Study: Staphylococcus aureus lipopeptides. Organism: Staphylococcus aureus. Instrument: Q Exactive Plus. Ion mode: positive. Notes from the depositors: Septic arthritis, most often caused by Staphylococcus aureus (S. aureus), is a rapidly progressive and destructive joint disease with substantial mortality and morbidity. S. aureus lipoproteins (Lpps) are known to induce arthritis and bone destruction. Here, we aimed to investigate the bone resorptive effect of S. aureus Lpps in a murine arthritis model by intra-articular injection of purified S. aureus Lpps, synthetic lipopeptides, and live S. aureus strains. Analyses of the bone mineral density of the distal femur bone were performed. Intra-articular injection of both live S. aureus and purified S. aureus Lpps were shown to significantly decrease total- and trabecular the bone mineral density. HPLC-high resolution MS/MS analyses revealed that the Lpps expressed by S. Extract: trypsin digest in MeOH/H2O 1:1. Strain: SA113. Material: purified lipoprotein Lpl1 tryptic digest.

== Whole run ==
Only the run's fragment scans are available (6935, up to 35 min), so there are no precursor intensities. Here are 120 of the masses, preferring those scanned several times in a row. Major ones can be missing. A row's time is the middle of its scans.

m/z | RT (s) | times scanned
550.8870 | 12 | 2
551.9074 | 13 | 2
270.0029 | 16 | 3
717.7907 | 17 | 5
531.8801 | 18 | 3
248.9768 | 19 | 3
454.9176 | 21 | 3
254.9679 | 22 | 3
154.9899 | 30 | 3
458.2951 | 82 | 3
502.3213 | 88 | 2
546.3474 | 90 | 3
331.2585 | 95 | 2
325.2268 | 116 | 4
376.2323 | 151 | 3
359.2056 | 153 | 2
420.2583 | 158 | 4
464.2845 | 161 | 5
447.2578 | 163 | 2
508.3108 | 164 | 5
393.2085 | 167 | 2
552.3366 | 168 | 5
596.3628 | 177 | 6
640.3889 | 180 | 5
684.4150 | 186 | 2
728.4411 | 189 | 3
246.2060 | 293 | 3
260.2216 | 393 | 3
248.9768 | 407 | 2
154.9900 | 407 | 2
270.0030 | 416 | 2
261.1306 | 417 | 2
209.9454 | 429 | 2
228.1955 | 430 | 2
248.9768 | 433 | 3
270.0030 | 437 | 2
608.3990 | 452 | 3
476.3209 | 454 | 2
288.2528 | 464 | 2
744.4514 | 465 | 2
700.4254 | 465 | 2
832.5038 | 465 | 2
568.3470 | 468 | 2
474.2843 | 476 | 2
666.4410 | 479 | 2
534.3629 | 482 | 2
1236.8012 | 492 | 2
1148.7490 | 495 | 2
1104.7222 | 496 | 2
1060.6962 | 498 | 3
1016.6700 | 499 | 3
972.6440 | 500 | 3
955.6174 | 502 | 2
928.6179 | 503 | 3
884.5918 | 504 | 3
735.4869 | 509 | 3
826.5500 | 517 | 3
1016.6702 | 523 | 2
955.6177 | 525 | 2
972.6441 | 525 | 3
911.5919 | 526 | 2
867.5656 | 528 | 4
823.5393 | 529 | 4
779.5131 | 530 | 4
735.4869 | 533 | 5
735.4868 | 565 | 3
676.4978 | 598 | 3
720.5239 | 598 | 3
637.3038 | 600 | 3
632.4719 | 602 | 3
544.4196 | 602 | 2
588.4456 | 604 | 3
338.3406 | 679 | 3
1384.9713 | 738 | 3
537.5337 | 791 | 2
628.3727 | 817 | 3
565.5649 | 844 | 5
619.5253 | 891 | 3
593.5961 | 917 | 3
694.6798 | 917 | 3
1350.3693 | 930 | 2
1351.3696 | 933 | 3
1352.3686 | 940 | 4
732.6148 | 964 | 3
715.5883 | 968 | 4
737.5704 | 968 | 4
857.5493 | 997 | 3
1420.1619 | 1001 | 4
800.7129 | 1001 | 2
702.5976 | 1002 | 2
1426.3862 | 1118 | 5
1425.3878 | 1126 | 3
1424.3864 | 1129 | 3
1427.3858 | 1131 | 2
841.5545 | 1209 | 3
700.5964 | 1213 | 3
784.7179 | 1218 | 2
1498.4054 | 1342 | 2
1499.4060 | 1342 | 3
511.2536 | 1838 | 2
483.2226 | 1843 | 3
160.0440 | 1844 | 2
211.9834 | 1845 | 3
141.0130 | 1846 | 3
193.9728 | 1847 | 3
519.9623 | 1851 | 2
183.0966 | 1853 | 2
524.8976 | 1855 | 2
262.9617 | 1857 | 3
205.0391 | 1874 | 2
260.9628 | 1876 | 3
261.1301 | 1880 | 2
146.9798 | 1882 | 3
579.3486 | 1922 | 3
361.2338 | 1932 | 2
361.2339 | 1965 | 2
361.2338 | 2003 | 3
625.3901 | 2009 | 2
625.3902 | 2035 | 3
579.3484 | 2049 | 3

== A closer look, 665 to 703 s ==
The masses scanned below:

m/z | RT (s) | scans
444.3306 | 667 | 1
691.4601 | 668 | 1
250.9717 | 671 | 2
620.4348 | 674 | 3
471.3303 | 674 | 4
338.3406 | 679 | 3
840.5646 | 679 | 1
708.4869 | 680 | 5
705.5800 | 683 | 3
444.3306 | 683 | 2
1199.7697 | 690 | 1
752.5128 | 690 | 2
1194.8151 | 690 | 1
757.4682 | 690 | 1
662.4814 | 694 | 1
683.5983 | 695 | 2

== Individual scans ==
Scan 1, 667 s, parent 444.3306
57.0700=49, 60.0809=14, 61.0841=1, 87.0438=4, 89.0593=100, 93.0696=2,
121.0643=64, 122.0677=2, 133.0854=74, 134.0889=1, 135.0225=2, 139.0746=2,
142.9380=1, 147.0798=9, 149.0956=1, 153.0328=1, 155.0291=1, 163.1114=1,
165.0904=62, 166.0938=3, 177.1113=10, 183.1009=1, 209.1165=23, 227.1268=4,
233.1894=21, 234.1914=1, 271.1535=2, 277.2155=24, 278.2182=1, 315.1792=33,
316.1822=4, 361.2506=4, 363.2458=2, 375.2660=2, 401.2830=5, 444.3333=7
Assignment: [M+NH4]+ of C24H42O6, probably CC(C)(C)CC(C)(C)c1ccc(OCCOCCOCCOCCOCCO)cc1. Class: Benzene and substituted derivatives.
Ranked candidates for C24H42O6 [M+NH4]+: CC(C)(C)CC(C)(C)c1ccc(OCCOCCOCCOCCOCCO)cc1 (0.75); not listed (0.25)
Annotated peaks: 57.0700 C4H9+ (piece *C(C)(C)C); 87.0438 C4H7O2+; 121.0643 C8H9O+; 147.0798 C10H11O+; 165.0904 C10H13O2+; 209.1165 C12H17O3+; 227.1268 C12H19O4+; 233.1894 C16H25O+ (piece *CCOc1ccc(C(C)(C)CC(C)(C)C)cc1); 315.1792 C16H27O6+ (piece *c1ccc(OCCOCCOCCOCCOCCO)cc1); 444.3333 precursor

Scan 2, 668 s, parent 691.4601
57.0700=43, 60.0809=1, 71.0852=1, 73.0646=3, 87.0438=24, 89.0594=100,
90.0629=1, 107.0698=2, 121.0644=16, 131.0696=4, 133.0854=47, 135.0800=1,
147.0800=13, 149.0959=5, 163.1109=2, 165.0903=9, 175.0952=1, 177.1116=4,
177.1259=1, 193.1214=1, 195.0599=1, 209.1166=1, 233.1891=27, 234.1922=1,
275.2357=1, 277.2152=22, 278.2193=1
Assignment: Tentatively Octoxynol-11, CC(C)(C)CC(C)(C)c1ccc(OCCOCCOCCOCCOCCOCCOCCOCCOCCOCCOCCO)cc1 (C36H66O12, [M+H]+). Class: Benzene and substituted derivatives.
Ranked candidates for C36H66O12 [M+H]+: Octoxynol-11, CC(C)(C)CC(C)(C)c1ccc(OCCOCCOCCOCCOCCOCCOCCOCCOCCOCCOCCO)cc1 (0.53); CCCCCCCCc1ccc(OCCOCCOCCOCCOCCOCCOCCOCCOCCOCCOCCO)cc1 (0.05); not listed (0.42)
Annotated peaks: 57.0700 C4H9+; 87.0438 C4H7O2+; 89.0594 C4H9O2+; 121.0644 C8H9O+; 133.0854 C6H13O3+; 147.0800 C10H11O+; 149.0959 C10H13O+; 165.0903 C10H13O2+; 177.1116 C8H17O4+; 233.1891 C16H25O+; 277.2152 C18H29O2+

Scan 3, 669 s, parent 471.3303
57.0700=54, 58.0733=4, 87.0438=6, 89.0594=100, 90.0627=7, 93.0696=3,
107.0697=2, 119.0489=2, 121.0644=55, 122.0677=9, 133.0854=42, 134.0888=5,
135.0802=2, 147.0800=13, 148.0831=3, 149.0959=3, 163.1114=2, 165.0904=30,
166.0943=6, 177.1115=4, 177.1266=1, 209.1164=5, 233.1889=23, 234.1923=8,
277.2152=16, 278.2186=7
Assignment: Tentatively CC(C)(C)CC(C)(C)c1ccc(OCCOCCOCCOCCOCCOCCO)cc1 (C26H46O7, [M+H]+).
Ranked candidates for C26H46O7 [M+H]+: CC(C)(C)CC(C)(C)c1ccc(OCCOCCOCCOCCOCCOCCO)cc1 (0.55); not listed (0.45)
Annotated peaks: 57.0700 C4H9+; 87.0438 C4H7O2+; 121.0644 C8H9O+; 147.0800 C10H11O+; 165.0904 C10H13O2+; 209.1164 C12H17O3+; 233.1889 C16H25O+; 277.2152 C18H29O2+

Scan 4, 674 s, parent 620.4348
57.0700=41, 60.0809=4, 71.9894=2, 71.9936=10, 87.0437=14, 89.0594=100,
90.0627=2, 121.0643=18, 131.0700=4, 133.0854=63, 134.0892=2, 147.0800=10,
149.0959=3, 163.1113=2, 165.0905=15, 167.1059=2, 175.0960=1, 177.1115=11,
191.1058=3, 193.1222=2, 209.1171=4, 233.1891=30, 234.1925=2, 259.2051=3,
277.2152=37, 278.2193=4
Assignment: Level 3: related to the [M+NH4]+ ion of Nonoxynol-9, CCCCCCCCCc1ccc(OCCOCCOCCOCCOCCOCCOCCOCCOCCO)cc1, with -CH2 (-14.0157 Da). Formula C32H58O10, [M+NH4]+. Suggests one CH2 fewer (demethylated form or lower homolog). The formula is firmer than the structure.
Annotated peaks: 57.0700 C4H9+; 87.0437 C4H7O2+; 89.0594 C4H9O2+; 121.0643 C8H9O+; 131.0700 C6H11O3+; 133.0854 C6H13O3+; 147.0800 C10H11O+; 149.0959 C10H13O+; 163.1113 C11H15O+; 165.0905 C10H13O2+; 175.0960 C8H15O4+; 177.1115 C8H17O4+; 191.1058 C12H15O2+; 193.1222 C12H17O2+; 209.1171 C12H17O3+; 233.1891 C16H25O+; 259.2051 C18H27O+; 277.2152 C18H29O2+

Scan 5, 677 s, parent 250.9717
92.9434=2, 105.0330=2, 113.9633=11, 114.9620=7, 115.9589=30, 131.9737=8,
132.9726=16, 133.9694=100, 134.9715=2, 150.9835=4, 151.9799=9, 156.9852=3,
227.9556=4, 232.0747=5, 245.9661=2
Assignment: Reads as inorganic or metal-containing ion.

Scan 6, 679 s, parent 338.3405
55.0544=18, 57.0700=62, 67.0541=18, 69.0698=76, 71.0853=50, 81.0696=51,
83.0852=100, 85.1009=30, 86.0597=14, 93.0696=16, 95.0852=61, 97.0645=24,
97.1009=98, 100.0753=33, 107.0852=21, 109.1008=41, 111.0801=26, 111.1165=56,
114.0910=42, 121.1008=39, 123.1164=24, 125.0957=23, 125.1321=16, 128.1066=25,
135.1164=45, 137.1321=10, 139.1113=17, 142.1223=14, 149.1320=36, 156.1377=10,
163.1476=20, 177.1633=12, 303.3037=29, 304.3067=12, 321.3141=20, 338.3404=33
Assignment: Lipid FA 22:1 amide (C22H43NO, [M+H]+), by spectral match. The chain is known only by its carbons and double bonds. (fatty acid amide).
Annotated peaks: 55.0544 C4H7+; 57.0700 C4H9+; 67.0541 C5H7+; 69.0698 C5H9+; 71.0853 C5H11+; 81.0696 C6H9+; 83.0852 C6H11+; 85.1009 C6H13+; 86.0597 C4H8NO+; 93.0696 C7H9+; 95.0852 C7H11+; 97.0645 C6H9O+; 97.1009 C7H13+; 100.0753 C5H10NO+; 107.0852 C8H11+; 109.1008 C8H13+; 111.0801 C7H11O+; 111.1165 C8H15+; 114.0910 C6H12NO+; 121.1008 C9H13+; 123.1164 C9H15+; 125.0957 C8H13O+; 125.1321 C9H17+; 128.1066 C7H14NO+; 135.1164 C10H15+; 137.1321 C10H17+; 139.1113 C9H15O+; 142.1223 C8H16NO+; 149.1320 C11H17+; 156.1377 C9H18NO+; 163.1476 C12H19+; 177.1633 C13H21+; 303.3037 C22H39+ (H2O + NH3 lost); 321.3141 C22H41O+ (NH3 lost); 338.3404 precursor

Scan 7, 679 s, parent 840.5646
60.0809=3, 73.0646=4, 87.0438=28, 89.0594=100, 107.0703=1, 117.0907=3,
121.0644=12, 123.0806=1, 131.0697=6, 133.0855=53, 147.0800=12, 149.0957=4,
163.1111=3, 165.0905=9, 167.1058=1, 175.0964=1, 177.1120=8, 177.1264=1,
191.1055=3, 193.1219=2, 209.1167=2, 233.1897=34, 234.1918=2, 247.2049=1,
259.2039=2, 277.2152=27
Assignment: Ion C42H82NO15+, likely [M+NH4]+ of C42H78O15; structure open.
Annotated peaks: 87.0438 C4H7O2+; 89.0594 C4H9O2+; 121.0644 C8H9O+; 131.0697 C6H11O3+; 133.0855 C6H13O3+; 147.0800 C10H11O+; 149.0957 C10H13O+; 165.0905 C10H13O2+; 177.1120 C8H17O4+; 233.1897 C16H25O+; 277.2152 C18H29O2+

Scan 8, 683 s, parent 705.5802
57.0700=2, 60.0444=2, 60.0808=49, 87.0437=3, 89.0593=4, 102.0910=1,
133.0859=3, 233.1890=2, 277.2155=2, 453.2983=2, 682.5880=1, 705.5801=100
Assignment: Low-mass fragments fit 133.0859 C6H13O3+, 89.0593 C4H9O2+, 87.0437 C4H7O2+, 60.0808 C3H10N+. No formula scored well. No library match.

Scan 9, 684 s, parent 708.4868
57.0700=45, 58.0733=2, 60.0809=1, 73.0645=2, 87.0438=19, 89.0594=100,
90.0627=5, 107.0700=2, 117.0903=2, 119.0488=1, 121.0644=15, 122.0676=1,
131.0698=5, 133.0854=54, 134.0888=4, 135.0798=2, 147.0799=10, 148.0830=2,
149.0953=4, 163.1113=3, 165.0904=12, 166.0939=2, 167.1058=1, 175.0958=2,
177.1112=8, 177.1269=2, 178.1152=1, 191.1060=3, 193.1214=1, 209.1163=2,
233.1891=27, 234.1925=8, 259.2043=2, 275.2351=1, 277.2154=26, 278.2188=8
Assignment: [M+NH4]+ of C36H66O12, probably Octoxynol-11, CC(C)(C)CC(C)(C)c1ccc(OCCOCCOCCOCCOCCOCCOCCOCCOCCOCCOCCO)cc1. Class: Benzene and substituted derivatives.
Ranked candidates for C36H66O12 [M+NH4]+: Octoxynol-11, CC(C)(C)CC(C)(C)c1ccc(OCCOCCOCCOCCOCCOCCOCCOCCOCCOCCOCCO)cc1 (0.76); CCCCCCCCc1ccc(OCCOCCOCCOCCOCCOCCOCCOCCOCCOCCOCCO)cc1 (0.03); not listed (0.21)
Annotated peaks: 57.0700 C4H9+ (piece *C(C)(C)C); 87.0438 C4H7O2+; 89.0594 C4H9O2+ (piece *CCOCCO); 121.0644 C8H9O+; 131.0698 C6H11O3+; 133.0854 C6H13O3+ (piece *CCOCCOCCO); 147.0799 C10H11O+; 149.0953 C10H13O+; 165.0904 C10H13O2+; 177.1112 C8H17O4+ (piece *CCOCCOCCOCCO); 233.1891 C16H25O+ (piece *CCOc1ccc(C(C)(C)CC(C)(C)C)cc1); 277.2154 C18H29O2+ (piece *CCOCCOc1ccc(C(C)(C)CC(C)(C)C)cc1)

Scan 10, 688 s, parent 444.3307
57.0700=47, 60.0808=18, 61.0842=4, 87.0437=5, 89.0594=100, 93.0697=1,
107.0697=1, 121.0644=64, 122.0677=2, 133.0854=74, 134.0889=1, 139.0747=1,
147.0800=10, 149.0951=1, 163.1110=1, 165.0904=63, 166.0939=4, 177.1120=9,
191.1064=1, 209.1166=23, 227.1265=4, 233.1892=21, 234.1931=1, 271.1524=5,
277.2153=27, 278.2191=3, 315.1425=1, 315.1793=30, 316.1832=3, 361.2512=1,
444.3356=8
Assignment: [M+NH4]+ of C24H42O6, probably CC(C)(C)CC(C)(C)c1ccc(OCCOCCOCCOCCOCCO)cc1. Class: Benzene and substituted derivatives.
Ranked candidates for C24H42O6 [M+NH4]+: CC(C)(C)CC(C)(C)c1ccc(OCCOCCOCCOCCOCCO)cc1 (0.76); not listed (0.24)
Annotated peaks: 57.0700 C4H9+ (piece *C(C)(C)C); 87.0437 C4H7O2+; 121.0644 C8H9O+; 147.0800 C10H11O+; 165.0904 C10H13O2+; 209.1166 C12H17O3+; 233.1892 C16H25O+ (piece *CCOc1ccc(C(C)(C)CC(C)(C)C)cc1); 271.1524 C14H23O5+; 315.1793 C16H27O6+ (piece *c1ccc(OCCOCCOCCOCCOCCO)cc1); 444.3356 precursor

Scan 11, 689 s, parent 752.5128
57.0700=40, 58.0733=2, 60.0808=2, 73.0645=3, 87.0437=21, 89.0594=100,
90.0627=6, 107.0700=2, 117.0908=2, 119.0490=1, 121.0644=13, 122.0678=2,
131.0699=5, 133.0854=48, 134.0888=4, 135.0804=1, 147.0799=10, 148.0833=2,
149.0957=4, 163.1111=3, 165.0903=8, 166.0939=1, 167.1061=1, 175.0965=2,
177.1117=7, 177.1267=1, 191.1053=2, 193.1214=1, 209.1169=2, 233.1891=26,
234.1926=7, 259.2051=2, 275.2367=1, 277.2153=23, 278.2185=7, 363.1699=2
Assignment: [M+NH4]+ of C38H70O13, probably CC(C)(C)CC(C)(C)c1ccc(OCCOCCOCCOCCOCCOCCOCCOCCOCCOCCOCCOCCO)cc1. Class: Benzene and substituted derivatives.
Ranked candidates for C38H70O13 [M+NH4]+: CC(C)(C)CC(C)(C)c1ccc(OCCOCCOCCOCCOCCOCCOCCOCCOCCOCCOCCOCCO)cc1 (0.75); CCCCCCCCc1ccc(OCCOCCOCCOCCOCCOCCOCCOCCOCCOCCOCCOCCO)cc1 (0.04); not listed (0.21)
Annotated peaks: 57.0700 C4H9+ (piece *C(C)(C)C); 87.0437 C4H7O2+; 89.0594 C4H9O2+ (piece *CCOCCO); 121.0644 C8H9O+; 131.0699 C6H11O3+; 133.0854 C6H13O3+ (piece *CCOCCOCCO); 147.0799 C10H11O+; 149.0957 C10H13O+; 165.0903 C10H13O2+; 177.1117 C8H17O4+ (piece *CCOCCOCCOCCO); 233.1891 C16H25O+ (piece *CCOc1ccc(C(C)(C)CC(C)(C)C)cc1); 277.2153 C18H29O2+ (piece *CCOCCOc1ccc(C(C)(C)CC(C)(C)C)cc1)

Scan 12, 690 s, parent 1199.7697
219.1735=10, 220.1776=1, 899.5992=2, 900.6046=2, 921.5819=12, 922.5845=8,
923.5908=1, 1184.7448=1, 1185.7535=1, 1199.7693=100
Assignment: [M+Na]+ of C73H108O12, probably Antioxidant 1010, CC(C)(C)c1cc(CCC(=O)OCC(COC(=O)CCc2cc(C(C)(C)C)c(O)c(C(C)(C)C)c2)(COC(=O)CCc2cc(C(C)(C)C)c(O)c(C(C)(C)C)c2)COC(=O)CCc2cc(C(C)(C)C)c(O)c(C(C)(C)C)c2)cc(C(C)(C)C)c1O.
Ranked candidates for C73H108O12 [M+Na]+: Antioxidant 1010, CC(C)(C)c1cc(CCC(=O)OCC(COC(=O)CCc2cc(C(C)(C)C)c(O)c(C(C)(C)C)c2)(COC(=O)CCc2cc(C(C)(C)C)c(O)c(C(C)(C)C)c2)COC(=O)CCc2cc(C(C)(C)C)c(O)c(C(C)(C)C)c2)cc(C(C)(C)C)c1O (0.72); not listed (0.28)
Annotated peaks: 219.1735 C15H23O+ (piece *Cc1cc(C(C)(C)C)c(O)c(C(C)(C)C)c1); 900.6046 C54H85NaO9+•; 1185.7535 C72H106NaO12+ (CH2 lost); 1199.7693 precursor

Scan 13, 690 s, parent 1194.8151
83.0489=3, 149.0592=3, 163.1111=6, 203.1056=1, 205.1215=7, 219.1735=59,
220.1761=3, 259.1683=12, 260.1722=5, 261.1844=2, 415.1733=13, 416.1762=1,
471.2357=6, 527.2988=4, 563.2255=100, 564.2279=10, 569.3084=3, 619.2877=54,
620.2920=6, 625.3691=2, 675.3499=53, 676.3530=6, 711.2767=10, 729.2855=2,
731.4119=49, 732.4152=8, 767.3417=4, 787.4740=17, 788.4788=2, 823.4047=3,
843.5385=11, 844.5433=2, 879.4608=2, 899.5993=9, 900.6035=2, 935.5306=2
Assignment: Appears at about the same time as scan 12, and the two masses fit one molecule, C73H108O12, as [M+Na]+ there and [M+NH4]+ here. The ion is then C73H112NO12+.
Annotated peaks: 163.1111 C11H15O+; 205.1215 C13H17O2+; 219.1735 C15H23O+; 259.1683 C17H23O2+; 415.1733 C23H27O7+; 471.2357 C27H35O7+; 675.3499 C40H51O9+; 731.4119 C44H59O9+; 787.4740 C48H67O9+; 843.5385 C52H75O9+; 899.5993 C56H83O9+

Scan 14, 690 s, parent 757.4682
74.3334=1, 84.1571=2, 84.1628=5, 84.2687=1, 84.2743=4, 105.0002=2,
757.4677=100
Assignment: Ion formula C38H70NaO13+; adduct and structure open. Another ion of the same compound would help confirm this.

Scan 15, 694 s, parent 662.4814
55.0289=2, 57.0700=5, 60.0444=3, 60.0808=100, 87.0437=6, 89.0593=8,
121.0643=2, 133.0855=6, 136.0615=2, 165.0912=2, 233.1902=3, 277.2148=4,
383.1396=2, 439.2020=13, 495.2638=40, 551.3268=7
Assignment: Ion formula probably C35H68NO10+. This spectrum alone may not be enough to confirm it.
Annotated peaks: 57.0700 C4H9+; 87.0437 C4H7O2+; 277.2148 C18H29O2+

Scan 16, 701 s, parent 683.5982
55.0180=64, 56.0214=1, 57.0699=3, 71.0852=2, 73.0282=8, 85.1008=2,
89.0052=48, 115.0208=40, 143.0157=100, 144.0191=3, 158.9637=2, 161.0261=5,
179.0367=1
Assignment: Low-mass fragments fit 73.0282 C3H5O2+, 55.0180 C3H3O+. Candidate ion formulas, none certain: C42H83O4S+ 0.11. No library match.

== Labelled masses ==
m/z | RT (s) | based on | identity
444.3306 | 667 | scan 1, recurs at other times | likely CC(C)(C)CC(C)(C)c1ccc(OCCOCCOCCOCCOCCO)cc1, C24H42O6 [M+NH4]+, usually a lab contaminant (perhaps background, or a peak's tail)
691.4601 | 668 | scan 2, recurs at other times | tentatively Octoxynol-11, C36H66O12 [M+H]+, usually a lab contaminant (perhaps background, or a peak's tail)
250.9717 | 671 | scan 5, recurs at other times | probably an inorganic or metal-containing ion (perhaps background, or a peak's tail)
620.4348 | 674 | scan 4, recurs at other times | probably C32H58O10 [M+NH4]+ (perhaps background, or a peak's tail)
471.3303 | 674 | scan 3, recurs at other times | tentatively CC(C)(C)CC(C)(C)c1ccc(OCCOCCOCCOCCOCCOCCO)cc1, C26H46O7 [M+H]+, usually a lab contaminant (perhaps background, or a peak's tail)
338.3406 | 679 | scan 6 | putatively FA 22:1 amide, C22H43NO [M+H]+, usually a lab contaminant
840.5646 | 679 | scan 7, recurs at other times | probably C42H78O15 [M+NH4]+ (perhaps background, or a peak's tail)
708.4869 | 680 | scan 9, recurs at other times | likely Octoxynol-11, C36H66O12 [M+NH4]+, usually a lab contaminant (perhaps background, or a peak's tail)
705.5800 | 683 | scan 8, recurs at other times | not assigned (perhaps background, or a peak's tail)
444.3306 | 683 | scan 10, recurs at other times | likely CC(C)(C)CC(C)(C)c1ccc(OCCOCCOCCOCCOCCO)cc1, C24H42O6 [M+NH4]+, usually a lab contaminant (perhaps background, or a peak's tail)
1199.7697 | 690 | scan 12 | likely Antioxidant 1010, C73H108O12 [M+Na]+, usually a lab contaminant
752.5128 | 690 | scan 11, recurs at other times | likely CC(C)(C)CC(C)(C)c1ccc(OCCOCCOCCOCCOCCOCCOCCOCCOCCOCCOCCOCCO)cc1, C38H70O13 [M+NH4]+, usually a lab contaminant (perhaps background, or a peak's tail)
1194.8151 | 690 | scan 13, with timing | probably [M+NH4]+ of the molecule that gives 1199.7697 (likely Antioxidant 1010), usually a lab contaminant
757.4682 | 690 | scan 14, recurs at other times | probably C38H70NaO13+ (perhaps background, or a peak's tail)
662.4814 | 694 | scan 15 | tentatively C35H68NO10+
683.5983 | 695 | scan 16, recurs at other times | not assigned (perhaps background, or a peak's tail)

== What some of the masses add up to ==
- At 690 s, 2 masses probably come from one molecule, likely Antioxidant 1010 (C73H108O12), usually a lab contaminant: 1199.7697 [M+Na]+ and 1194.8151 [M+NH4]+.